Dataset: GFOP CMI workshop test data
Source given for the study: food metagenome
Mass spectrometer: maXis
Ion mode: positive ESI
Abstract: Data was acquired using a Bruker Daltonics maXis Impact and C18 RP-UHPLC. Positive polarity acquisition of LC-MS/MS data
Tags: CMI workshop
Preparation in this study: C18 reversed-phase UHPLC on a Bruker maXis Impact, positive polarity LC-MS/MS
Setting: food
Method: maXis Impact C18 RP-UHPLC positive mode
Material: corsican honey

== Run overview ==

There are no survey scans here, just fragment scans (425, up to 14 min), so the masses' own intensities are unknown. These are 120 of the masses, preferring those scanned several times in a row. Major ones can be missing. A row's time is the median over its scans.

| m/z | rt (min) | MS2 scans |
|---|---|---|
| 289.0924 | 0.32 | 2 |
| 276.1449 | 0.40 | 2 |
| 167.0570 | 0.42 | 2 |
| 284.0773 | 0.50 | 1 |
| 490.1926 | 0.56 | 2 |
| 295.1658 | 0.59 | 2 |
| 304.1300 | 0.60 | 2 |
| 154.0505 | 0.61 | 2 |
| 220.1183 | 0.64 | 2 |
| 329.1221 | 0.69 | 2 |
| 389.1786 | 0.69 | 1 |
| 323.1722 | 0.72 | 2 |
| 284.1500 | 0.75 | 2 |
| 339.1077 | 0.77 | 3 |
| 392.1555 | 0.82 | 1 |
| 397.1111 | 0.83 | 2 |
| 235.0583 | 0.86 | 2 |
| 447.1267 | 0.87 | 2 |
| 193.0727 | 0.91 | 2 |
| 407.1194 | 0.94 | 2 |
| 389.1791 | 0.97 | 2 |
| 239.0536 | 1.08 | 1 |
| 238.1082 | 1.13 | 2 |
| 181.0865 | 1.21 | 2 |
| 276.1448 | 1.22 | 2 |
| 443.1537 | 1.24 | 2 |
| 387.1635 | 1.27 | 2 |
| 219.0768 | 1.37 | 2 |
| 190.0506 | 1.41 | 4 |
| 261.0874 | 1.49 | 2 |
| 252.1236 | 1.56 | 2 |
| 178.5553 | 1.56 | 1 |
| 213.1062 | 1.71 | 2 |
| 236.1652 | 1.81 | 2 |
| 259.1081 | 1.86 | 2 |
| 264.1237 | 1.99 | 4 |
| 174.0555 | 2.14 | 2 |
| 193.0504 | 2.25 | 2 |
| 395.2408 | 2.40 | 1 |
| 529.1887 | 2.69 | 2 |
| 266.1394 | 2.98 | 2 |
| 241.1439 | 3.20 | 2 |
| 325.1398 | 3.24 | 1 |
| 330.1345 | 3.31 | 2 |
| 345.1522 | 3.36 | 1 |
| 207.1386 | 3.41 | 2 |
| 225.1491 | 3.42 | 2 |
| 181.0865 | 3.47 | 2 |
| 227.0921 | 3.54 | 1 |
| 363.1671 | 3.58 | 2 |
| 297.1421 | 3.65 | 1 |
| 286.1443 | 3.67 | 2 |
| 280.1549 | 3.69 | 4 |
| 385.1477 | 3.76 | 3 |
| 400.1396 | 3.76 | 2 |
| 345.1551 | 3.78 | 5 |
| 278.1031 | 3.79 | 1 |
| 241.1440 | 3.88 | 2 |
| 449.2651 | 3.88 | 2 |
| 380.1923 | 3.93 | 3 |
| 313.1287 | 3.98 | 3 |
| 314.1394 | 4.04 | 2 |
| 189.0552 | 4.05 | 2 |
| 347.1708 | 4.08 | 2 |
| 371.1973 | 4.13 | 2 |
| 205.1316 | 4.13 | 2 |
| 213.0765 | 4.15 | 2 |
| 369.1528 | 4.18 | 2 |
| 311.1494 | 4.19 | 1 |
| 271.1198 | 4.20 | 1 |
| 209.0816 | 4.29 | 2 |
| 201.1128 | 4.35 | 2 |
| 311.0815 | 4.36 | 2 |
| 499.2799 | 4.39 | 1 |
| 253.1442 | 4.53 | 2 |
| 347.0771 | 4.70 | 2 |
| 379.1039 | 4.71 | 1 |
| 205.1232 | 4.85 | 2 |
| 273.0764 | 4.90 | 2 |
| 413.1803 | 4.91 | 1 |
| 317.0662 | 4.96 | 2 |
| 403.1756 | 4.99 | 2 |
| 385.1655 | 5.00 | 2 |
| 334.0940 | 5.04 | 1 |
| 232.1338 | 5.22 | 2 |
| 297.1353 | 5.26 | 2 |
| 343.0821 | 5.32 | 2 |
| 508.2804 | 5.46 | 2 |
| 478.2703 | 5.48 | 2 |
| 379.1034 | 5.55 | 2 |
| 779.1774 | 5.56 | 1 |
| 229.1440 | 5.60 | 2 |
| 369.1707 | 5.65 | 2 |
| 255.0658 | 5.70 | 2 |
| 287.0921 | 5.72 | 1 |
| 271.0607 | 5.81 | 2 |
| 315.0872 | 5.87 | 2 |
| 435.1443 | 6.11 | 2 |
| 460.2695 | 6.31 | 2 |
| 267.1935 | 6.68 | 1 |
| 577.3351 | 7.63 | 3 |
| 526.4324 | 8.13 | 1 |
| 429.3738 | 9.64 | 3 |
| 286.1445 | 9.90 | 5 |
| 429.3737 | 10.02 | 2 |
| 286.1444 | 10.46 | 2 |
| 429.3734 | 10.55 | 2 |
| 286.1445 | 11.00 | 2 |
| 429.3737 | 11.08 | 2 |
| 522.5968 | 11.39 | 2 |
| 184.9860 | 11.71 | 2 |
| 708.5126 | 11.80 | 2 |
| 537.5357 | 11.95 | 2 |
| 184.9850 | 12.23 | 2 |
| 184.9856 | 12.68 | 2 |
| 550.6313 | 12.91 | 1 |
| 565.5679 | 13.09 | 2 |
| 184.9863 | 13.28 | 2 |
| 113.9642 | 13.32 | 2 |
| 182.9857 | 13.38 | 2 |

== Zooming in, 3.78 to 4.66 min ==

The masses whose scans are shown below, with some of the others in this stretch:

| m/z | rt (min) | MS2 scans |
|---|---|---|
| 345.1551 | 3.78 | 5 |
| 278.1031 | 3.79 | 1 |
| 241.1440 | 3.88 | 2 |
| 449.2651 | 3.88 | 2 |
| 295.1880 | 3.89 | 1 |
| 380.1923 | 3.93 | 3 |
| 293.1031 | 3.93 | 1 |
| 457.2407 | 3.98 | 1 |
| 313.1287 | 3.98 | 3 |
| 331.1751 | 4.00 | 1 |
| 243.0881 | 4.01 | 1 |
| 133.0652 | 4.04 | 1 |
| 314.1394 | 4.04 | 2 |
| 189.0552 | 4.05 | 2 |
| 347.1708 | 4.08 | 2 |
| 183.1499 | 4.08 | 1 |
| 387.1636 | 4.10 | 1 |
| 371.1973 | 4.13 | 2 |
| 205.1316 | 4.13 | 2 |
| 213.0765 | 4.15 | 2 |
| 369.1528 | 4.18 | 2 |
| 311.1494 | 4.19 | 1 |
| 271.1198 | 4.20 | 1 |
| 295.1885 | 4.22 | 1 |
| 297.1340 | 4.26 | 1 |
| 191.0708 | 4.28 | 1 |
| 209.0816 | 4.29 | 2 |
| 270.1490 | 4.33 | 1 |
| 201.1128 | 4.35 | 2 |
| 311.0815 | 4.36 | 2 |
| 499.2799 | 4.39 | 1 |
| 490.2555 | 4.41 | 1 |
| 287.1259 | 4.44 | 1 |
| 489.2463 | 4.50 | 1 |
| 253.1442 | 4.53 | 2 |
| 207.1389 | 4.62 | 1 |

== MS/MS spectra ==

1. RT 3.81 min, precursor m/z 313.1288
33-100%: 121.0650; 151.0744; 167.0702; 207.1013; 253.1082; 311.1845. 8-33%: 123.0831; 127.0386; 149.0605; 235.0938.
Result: Precursor loses C2H4O2 to 253.1082, C6H10O4 to 167.0702. Fragment formulas: 253.1082 C13H17O5+, 167.0702 C9H11O3+, 149.0605 C9H9O2+, 127.0386 C6H7O3+, 121.0650 C8H9O+. The ion is C15H21O7+.

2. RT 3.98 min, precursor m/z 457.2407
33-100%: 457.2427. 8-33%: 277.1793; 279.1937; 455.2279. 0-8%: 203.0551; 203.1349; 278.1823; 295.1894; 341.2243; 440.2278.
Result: Ion C21H38NaO9+, likely [M+Na]+ of C21H38O9; structure open. Confidence 0.92.

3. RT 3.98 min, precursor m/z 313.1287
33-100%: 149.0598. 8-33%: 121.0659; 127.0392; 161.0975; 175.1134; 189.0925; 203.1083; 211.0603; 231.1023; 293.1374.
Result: Peaks explained: 189.0925 C12H13O2+, 149.0598 C9H9O2+, 121.0659 C8H9O+. Ion C15H21O7+, likely [M+H]+ of C15H20O7; structure open. Confidence 0.82.
Structure candidates for C15H20O7 [M+H]+, most likely first: CC1OC(OC2CC(O)Oc3ccccc32)C(O)C(O)C1O 0.06; Nivalenol, CC1=CC2OC3C(O)C(O)C(C)(C34CO4)C2(CO)C(O)C1=O 0.04; none of these 0.90

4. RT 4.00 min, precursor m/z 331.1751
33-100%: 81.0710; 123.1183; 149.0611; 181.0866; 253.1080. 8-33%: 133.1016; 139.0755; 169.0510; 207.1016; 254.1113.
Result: By mass alone: 133.1016 C10H13+. No formula scored well. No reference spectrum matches.

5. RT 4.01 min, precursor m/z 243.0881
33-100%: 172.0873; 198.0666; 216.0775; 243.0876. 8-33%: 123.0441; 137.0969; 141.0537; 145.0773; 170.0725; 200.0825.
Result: Peaks explained: 198.0666 C11H8N3O+, 172.0873 C10H10N3+. C12H10N4O2, [M+H]+: lumichrome or an isomer (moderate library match). Cc1cc2nc3[nH]c(=O)[nH]c(=O)c3nc2cc1C

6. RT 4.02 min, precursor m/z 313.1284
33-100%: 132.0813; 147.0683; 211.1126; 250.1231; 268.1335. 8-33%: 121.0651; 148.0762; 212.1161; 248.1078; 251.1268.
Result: The ion is C15H21O7+. This scan alone may not settle the call. Some main peaks are unassigned, so the spectrum may be mixed.

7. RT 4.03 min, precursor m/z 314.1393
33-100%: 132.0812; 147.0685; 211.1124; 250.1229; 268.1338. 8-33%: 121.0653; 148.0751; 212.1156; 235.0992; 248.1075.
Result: Assigned product ions: 250.1229 C17H16NO+, 211.1124 C15H15O+, 132.0812 C9H10N+. Ion C18H20NO4+, likely [M+H]+ of C18H19NO4; structure open. Confidence 1.00.

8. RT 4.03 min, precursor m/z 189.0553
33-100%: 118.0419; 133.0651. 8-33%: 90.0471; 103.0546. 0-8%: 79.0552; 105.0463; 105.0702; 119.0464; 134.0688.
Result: Fragments: 133.0651 C9H9O+, 105.0702 C8H9+, 103.0546 C8H7+. The ion is C11H9O3+. Confidence 0.99.

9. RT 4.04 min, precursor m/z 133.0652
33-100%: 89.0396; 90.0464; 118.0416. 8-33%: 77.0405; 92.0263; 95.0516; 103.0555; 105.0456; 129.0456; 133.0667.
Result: Precursor loses CH2O to 103.0555. Fragments: 103.0555 C8H7+, 89.0396 C7H5+. Ion C9H9O+, likely [M+H]+ of C9H8O; structure open. Confidence 0.85.
Structure candidates for C9H8O [M+H]+, most likely first: 1-Eth-1-ynyl-4-methoxybenzene, C#Cc1ccc(OC)cc1 0.13; 1-ethynyl-3-methoxybenzene, C#Cc1cccc(OC)c1 0.05; COc1cc2cc(c1)C=C2 (in silico) 0.03; none of these 0.79

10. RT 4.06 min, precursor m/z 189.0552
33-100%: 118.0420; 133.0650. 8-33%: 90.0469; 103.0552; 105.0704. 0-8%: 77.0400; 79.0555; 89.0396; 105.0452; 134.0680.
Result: Assigned product ions: 133.0650 C9H9O+, 105.0704 C8H9+, 103.0552 C8H7+, 89.0396 C7H5+. The ion is C11H9O3+. Confidence 0.99.

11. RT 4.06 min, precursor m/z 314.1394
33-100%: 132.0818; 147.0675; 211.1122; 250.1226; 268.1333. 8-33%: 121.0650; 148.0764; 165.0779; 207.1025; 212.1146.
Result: Peaks explained: 268.1333 C17H18NO2+, 211.1122 C15H15O+, 207.1025 C12H15O3+, 148.0764 C9H10NO+, 132.0818 C9H10N+, 121.0650 C8H9O+. Ion C18H20NO4+, likely [M+H]+ of C18H19NO4; structure open. Confidence 1.00.

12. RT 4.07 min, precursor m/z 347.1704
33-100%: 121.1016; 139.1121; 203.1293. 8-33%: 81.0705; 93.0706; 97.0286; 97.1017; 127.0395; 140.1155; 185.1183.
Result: Fragments: 203.1293 C10H19O4+, 139.1121 C9H15O+, 121.1016 C9H13+. The ion is C16H27O8+. Confidence 0.99.

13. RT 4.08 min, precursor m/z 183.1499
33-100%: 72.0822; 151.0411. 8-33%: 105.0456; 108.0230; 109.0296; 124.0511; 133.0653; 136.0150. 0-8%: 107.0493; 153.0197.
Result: No formula scored well. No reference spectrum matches.

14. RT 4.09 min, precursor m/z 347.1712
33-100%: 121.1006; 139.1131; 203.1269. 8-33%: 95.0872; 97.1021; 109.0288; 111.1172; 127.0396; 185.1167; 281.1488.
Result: By mass alone: 127.0396 C6H7O3+, 111.1172 C8H15+, 109.0288 C6H5O2+, 97.1021 C7H13+. No formula scored well. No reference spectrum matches.

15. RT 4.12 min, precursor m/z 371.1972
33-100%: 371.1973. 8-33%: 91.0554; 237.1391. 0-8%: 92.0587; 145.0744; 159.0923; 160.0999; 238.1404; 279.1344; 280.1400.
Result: Assigned product ions: 279.1344 C14H19N2O4+, 237.1391 C16H17N2+, 159.0923 C10H11N2+, 91.0554 C7H7+. Ion formula probably C21H27N2O4+. Confidence 0.58.

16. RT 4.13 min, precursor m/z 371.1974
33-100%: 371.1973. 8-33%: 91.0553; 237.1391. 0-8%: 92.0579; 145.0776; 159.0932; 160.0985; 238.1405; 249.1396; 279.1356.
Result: Peaks explained: 237.1391 C16H17N2+, 91.0553 C7H7+. Ion formula probably C21H27N2O4+. Confidence 0.58.

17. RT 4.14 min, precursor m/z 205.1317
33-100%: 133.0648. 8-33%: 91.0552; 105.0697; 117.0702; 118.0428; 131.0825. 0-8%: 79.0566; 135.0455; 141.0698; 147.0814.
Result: By mass alone: 131.0825 C5H11N2O2+, 105.0697 C8H9+. No formula scored well. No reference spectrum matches.

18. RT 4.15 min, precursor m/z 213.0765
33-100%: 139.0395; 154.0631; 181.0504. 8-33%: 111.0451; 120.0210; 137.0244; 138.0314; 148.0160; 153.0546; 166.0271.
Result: Precursor loses CH4O to 181.0504, C2H4O2 to 153.0546. Fragment formulas: 181.0504 C9H9O4+, 153.0546 C8H9O3+, 139.0395 C7H7O3+. [M+H]+ of C10H12O5; a weak lead is Methyl syringate, COC(=O)c1cc(OC)c(O)c(OC)c1 or something close to it. Confidence 0.51. Class: Benzene and substituted derivatives.
Structure candidates for C10H12O5 [M+H]+, most likely first: Methyl syringate, COC(=O)c1cc(OC)c(O)c(OC)c1 0.42; COC(=O)c1cc(O)c(OC)c(OC)c1 0.19; none of these 0.39

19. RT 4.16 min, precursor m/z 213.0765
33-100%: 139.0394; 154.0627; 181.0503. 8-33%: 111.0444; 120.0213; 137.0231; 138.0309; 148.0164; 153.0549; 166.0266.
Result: Precursor loses CH4O to 181.0503, C2H4O2 to 153.0549. Fragments: 181.0503 C9H9O4+, 139.0394 C7H7O3+, 111.0444 C6H7O2+. [M+H]+ of C10H12O5; a weak lead is Methyl syringate, COC(=O)c1cc(OC)c(O)c(OC)c1 or something close to it. Confidence 0.51. Class: Benzene and substituted derivatives.
Structure candidates for C10H12O5 [M+H]+, most likely first: Methyl syringate, COC(=O)c1cc(OC)c(O)c(OC)c1 0.42; COC(=O)c1cc(O)c(OC)c(OC)c1 0.19; none of these 0.39

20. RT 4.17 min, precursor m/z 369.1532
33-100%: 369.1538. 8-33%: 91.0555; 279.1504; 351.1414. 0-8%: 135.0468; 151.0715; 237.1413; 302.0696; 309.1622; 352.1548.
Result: Ion formula probably C16H26NaO8+. Another ion of the same compound would help confirm this.

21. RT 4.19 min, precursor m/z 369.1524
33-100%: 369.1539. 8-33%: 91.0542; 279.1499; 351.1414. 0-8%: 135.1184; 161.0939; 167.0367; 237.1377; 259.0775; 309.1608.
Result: Precursor loses H2O to 351.1414. Ion formula probably C16H26NaO8+. Another ion of the same compound would help confirm this.

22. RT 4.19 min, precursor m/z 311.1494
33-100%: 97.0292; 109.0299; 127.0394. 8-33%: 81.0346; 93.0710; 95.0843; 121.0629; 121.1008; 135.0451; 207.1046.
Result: Assigned ions: 127.0394 C6H7O3+, 97.0292 C5H5O2+, 93.0710 C7H9+, 81.0346 C5H5O+. The ion is C16H23O6+. Confidence 0.92.
Structure candidates for C16H22O6 [M+H]+, most likely first: COC1OC2COC(c3ccccc3)OC2C(OC)C1OC 0.10; none of these 0.90

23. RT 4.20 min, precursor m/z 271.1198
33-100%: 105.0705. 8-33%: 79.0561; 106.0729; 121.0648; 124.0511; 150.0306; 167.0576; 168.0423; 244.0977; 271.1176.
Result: Assigned product ions: 167.0576 C6H7N4O2+, 105.0705 C8H9+. Ion formula probably C14H15N4O2+. Confidence 0.66.

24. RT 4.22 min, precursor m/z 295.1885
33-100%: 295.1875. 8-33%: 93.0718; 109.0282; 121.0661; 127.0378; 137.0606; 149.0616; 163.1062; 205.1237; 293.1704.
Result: No formula scored well. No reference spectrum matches.

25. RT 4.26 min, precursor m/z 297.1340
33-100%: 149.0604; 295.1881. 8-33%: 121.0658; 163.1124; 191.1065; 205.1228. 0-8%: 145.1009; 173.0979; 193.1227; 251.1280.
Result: Assigned product ions: 205.1228 C13H17O2+, 149.0604 C9H9O2+, 121.0658 C8H9O+. Ion C15H21O6+, likely [M+H]+ of C15H20O6; structure open.

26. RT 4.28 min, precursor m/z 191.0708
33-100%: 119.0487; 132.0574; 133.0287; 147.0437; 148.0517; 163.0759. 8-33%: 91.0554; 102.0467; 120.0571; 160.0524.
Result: Fragments: 163.0759 C10H11O2+, 147.0437 C9H7O2+, 133.0287 C8H5O2+. The ion is C11H11O3+. Confidence 1.00.

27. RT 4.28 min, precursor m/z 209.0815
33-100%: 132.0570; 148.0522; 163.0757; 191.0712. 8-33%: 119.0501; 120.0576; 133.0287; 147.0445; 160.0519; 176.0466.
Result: Level 2: 3,4-Dimethoxycinnamic acid | C11H12O4 | [M+H]+ | COc1ccc(C=CC(=O)O)cc1OC

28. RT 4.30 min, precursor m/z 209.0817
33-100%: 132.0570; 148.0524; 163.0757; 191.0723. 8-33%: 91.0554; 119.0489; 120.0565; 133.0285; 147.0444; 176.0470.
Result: Neutral losses: CH2O2 (formic acid (or H2O + CO)) to 163.0757. Characteristic ions: 147.0444 coumaroyl acylium, 91.0554 benzyl/tropylium. 3,4-Dimethoxycinnamic acid, C11H12O4, [M+H]+, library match (level 2). SMILES COc1ccc(C=CC(=O)O)cc1OC

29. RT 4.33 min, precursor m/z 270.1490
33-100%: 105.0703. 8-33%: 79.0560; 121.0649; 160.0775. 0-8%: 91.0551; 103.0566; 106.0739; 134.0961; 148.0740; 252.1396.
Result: Fragments: 252.1396 C17H18NO+, 121.0649 C8H9O+, 105.0703 C8H9+, 91.0551 C7H7+. The ion is C17H20NO2+. Confidence 1.00. Class: Organooxygen compounds.

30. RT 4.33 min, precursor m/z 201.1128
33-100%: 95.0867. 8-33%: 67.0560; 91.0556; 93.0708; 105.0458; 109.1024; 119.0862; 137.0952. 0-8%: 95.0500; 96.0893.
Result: Ion formula probably C10H17O4+. This spectrum alone may not be enough to confirm it. Confidence 0.84.

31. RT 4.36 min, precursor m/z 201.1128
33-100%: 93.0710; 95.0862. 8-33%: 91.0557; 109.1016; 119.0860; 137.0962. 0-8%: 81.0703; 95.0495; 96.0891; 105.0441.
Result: Precursor loses CH2O2 + H2O to 137.0962. Peaks explained: 137.0962 C9H13O+, 119.0860 C9H11+, 109.1016 C8H13+, 95.0862 C7H11+, 95.0495 C6H7O+, 93.0710 C7H9+. Ion C10H17O4+, likely [M+H]+ of C10H16O4; structure open. Confidence 0.90.

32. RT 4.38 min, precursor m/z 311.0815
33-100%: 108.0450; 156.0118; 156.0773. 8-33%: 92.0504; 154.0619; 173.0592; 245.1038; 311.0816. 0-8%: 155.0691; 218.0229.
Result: Assigned ions: 156.0773 C6H10N3O2+, 156.0118 C6H6NO2S+, 108.0450 C6H6NO+. [M+H]+ of C12H14N4O4S, probably Sulfadimethoxine, COc1cc(NS(=O)(=O)c2ccc(N)cc2)nc(OC)n1. Confidence 0.79. Class: Benzene and substituted derivatives.
Structure candidates for C12H14N4O4S [M+H]+, most likely first: Sulfadimethoxine, COc1cc(NS(=O)(=O)c2ccc(N)cc2)nc(OC)n1 0.79; sulphamoprine, COc1cc(OC)nc(NS(=O)(=O)c2ccc(N)cc2)n1 0.09; Sulfadoxine, COc1ncnc(NS(=O)(=O)c2ccc(N)cc2)c1OC 0.05; none of these 0.07

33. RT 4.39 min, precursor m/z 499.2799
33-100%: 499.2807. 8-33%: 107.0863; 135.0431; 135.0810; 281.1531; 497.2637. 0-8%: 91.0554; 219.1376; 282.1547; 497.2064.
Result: By mass alone: 135.0810 C9H11O+, 107.0863 C8H11+. No formula scored well. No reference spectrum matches.

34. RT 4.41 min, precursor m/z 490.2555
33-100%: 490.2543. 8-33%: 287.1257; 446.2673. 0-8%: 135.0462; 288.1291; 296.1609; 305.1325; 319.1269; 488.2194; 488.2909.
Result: Precursor loses CO2 to 446.2673. No formula scored well. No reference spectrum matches.

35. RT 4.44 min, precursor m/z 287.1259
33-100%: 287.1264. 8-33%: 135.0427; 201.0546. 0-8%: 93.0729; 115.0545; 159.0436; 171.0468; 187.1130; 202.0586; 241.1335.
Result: Peaks explained: 135.0427 C6H8NaO2+, 115.0545 C9H7+. Ion formula probably C15H20NaO4+.

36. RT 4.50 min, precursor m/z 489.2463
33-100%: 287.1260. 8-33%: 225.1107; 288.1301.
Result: Assigned product ions: 287.1260 C15H20NaO4+, 225.1107 C10H18NaO4+. Ion C25H38NaO8+, likely [M+Na]+ of C25H38O8; structure open. Confidence 0.93.

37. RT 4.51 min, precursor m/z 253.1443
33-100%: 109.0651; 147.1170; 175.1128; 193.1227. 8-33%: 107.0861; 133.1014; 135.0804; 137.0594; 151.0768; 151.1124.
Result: Fragments: 193.1227 C12H17O2+, 175.1128 C12H15O+, 109.0651 C7H9O+. The ion is C14H21O4+. Confidence 1.00.

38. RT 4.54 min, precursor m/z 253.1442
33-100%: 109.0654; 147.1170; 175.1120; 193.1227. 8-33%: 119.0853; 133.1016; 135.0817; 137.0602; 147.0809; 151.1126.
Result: Fragment formulas: 193.1227 C12H17O2+, 175.1120 C12H15O+, 151.1126 C10H15O+, 147.1170 C11H15+, 133.1016 C10H13+, 109.0654 C7H9O+. The ion is C14H21O4+. Confidence 1.00.

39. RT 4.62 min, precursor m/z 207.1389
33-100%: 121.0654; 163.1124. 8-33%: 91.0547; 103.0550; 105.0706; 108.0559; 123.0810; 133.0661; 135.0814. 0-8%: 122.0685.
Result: Fragment formulas: 163.1124 C11H15O+, 133.0661 C9H9O+, 123.0810 C8H11O+, 121.0654 C8H9O+, 105.0706 C8H9+, 91.0547 C7H7+. Ion C13H19O2+, likely [M+H]+ of C13H18O2; structure open. Confidence 0.91.

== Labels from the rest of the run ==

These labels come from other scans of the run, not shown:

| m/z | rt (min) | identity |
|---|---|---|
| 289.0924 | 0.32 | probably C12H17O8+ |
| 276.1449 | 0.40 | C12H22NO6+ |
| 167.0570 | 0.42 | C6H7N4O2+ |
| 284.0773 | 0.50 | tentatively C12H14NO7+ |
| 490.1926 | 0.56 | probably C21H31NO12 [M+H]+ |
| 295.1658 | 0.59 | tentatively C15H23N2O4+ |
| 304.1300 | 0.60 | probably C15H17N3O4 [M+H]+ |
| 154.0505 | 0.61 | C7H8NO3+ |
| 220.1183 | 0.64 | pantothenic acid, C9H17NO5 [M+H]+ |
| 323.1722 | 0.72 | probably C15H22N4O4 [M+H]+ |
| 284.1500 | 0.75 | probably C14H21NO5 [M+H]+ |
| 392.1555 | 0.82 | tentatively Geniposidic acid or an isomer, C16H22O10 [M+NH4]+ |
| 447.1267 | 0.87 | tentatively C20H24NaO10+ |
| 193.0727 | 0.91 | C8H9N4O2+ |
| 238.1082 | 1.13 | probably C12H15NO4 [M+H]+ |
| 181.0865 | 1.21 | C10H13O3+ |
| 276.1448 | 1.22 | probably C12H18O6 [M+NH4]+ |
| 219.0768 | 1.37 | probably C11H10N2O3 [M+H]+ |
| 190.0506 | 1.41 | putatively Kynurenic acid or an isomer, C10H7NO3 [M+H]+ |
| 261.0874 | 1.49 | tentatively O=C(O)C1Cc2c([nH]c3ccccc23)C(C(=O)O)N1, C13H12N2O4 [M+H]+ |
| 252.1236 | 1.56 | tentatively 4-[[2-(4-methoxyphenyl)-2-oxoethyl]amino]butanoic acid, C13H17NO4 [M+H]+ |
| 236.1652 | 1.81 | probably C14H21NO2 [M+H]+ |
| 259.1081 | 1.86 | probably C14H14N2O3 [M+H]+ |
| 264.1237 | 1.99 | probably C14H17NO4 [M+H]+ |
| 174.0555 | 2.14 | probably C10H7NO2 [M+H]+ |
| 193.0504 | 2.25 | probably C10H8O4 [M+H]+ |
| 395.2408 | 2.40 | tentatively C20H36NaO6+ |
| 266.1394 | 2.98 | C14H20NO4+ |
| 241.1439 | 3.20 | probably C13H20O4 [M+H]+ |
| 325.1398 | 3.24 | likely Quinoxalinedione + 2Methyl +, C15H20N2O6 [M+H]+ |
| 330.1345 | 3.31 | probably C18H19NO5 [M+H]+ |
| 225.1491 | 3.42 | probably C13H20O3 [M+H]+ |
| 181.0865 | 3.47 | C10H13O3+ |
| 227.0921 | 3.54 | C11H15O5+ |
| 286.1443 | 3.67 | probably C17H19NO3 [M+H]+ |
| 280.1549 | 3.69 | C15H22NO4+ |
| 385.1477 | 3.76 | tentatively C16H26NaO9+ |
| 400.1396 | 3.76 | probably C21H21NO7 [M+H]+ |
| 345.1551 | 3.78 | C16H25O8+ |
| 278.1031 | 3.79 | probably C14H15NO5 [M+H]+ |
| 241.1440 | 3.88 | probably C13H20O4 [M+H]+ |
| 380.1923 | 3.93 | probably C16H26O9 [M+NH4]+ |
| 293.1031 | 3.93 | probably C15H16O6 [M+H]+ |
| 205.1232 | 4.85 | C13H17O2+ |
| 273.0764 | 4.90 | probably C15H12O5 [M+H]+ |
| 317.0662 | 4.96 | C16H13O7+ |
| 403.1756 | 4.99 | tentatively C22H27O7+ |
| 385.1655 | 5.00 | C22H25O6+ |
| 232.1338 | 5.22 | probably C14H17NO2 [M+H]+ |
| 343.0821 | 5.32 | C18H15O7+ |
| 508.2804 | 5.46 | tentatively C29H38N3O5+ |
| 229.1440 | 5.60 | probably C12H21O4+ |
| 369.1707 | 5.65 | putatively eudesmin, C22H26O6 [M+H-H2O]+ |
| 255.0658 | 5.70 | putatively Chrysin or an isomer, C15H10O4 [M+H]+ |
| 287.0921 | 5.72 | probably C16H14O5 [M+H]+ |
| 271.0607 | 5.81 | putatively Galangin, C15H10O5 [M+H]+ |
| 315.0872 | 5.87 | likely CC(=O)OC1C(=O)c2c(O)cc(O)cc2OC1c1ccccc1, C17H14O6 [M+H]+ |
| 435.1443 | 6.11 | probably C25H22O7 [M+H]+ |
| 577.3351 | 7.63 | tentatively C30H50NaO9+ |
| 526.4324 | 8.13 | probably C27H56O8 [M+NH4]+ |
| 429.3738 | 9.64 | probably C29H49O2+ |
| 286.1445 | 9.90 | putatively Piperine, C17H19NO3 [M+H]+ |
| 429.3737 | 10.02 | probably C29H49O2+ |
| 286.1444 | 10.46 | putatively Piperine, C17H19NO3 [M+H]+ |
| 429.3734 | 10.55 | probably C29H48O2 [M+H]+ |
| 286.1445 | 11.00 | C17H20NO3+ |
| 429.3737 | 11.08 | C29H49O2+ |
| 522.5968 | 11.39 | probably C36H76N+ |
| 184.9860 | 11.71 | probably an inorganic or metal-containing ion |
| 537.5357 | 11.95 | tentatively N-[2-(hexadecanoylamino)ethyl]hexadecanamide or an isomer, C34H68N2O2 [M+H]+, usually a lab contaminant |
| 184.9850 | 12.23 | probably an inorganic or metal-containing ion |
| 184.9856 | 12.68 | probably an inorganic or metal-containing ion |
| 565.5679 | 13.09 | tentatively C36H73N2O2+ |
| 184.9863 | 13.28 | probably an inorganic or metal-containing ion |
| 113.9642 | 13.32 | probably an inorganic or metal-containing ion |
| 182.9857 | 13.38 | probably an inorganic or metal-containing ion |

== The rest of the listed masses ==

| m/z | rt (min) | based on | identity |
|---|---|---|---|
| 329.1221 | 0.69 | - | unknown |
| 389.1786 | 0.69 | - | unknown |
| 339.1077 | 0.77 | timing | probably [M+H-2H2O]+ of the molecule that gives 392.1555 (tentatively Geniposidic acid or an isomer) |
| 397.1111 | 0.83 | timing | probably [M+Na]+ of the molecule that gives 392.1555 (tentatively Geniposidic acid or an isomer) |
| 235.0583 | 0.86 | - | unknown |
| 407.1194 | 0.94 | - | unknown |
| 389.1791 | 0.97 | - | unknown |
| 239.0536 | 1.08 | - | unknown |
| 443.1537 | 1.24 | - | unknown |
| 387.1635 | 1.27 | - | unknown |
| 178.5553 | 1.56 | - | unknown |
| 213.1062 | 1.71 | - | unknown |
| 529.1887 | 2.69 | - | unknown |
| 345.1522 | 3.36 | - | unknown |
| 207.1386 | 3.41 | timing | probably [M+H-H2O]+ of the molecule that gives 225.1491 (C13H20O3) |
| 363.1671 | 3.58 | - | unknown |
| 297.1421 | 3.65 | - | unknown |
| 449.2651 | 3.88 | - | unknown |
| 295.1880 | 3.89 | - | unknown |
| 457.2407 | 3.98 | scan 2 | probably C21H38O9 [M+Na]+ |
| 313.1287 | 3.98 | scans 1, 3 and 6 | probably C15H20O7 [M+H]+ |
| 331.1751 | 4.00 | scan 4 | unknown |
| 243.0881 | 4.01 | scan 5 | tentatively lumichrome or an isomer, C12H10N4O2 [M+H]+ |
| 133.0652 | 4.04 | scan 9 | probably C9H8O [M+H]+ |
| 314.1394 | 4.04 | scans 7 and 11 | probably C18H19NO4 [M+H]+ |
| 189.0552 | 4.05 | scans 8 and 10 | C11H9O3+ |
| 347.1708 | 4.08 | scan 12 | C16H27O8+ |
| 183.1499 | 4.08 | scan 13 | unknown |
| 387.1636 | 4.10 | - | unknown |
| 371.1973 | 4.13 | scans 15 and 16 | tentatively C21H27N2O4+ |
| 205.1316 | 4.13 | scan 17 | unknown |
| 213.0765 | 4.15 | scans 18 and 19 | tentatively Methyl syringate or an isomer, C10H12O5 [M+H]+ |
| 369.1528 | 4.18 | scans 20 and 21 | tentatively C16H26NaO8+ |
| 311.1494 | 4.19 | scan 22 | C16H23O6+ |
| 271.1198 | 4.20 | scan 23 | tentatively C14H15N4O2+ |
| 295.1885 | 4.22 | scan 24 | unknown |
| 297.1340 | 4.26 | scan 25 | probably C15H20O6 [M+H]+ |
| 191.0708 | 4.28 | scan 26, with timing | probably [M+H-H2O]+ of the molecule that gives 209.0816 (putatively 3,4-Dimethoxycinnamic acid) |
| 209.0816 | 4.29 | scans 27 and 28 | putatively 3,4-Dimethoxycinnamic acid, C11H12O4 [M+H]+ |
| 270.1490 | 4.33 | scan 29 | C17H20NO2+ |
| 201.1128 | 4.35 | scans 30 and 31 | probably C10H16O4 [M+H]+ |
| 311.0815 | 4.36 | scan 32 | likely Sulfadimethoxine, C12H14N4O4S [M+H]+, often an added standard |
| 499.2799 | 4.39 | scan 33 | unknown |
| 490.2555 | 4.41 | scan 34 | unknown |
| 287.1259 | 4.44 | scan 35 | tentatively C15H20NaO4+ |
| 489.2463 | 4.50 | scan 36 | probably C25H38O8 [M+Na]+ |
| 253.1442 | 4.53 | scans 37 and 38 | C14H21O4+ |
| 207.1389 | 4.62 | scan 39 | probably C13H18O2 [M+H]+ |
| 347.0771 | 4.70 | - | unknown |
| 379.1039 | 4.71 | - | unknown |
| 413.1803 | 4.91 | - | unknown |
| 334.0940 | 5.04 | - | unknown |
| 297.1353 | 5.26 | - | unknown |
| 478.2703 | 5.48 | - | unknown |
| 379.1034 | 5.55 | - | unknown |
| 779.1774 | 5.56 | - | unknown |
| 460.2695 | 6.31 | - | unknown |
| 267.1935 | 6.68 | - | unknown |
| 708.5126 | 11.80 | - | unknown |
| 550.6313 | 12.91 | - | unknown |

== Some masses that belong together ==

- At 0.82 min, 3 masses probably come from one molecule, tentatively Geniposidic acid or an isomer (C16H22O10): 392.1555 [M+NH4]+, 397.1111 [M+Na]+ and 339.1077 [M+H-2H2O]+.
- At 3.42 min, 2 masses probably come from one molecule, C13H20O3: 225.1491 [M+H]+ and 207.1386 [M+H-H2O]+.
- At 4.29 min, 2 masses probably come from one molecule, putatively 3,4-Dimethoxycinnamic acid (C11H12O4): 209.0816 [M+H]+ and 191.0708 [M+H-H2O]+.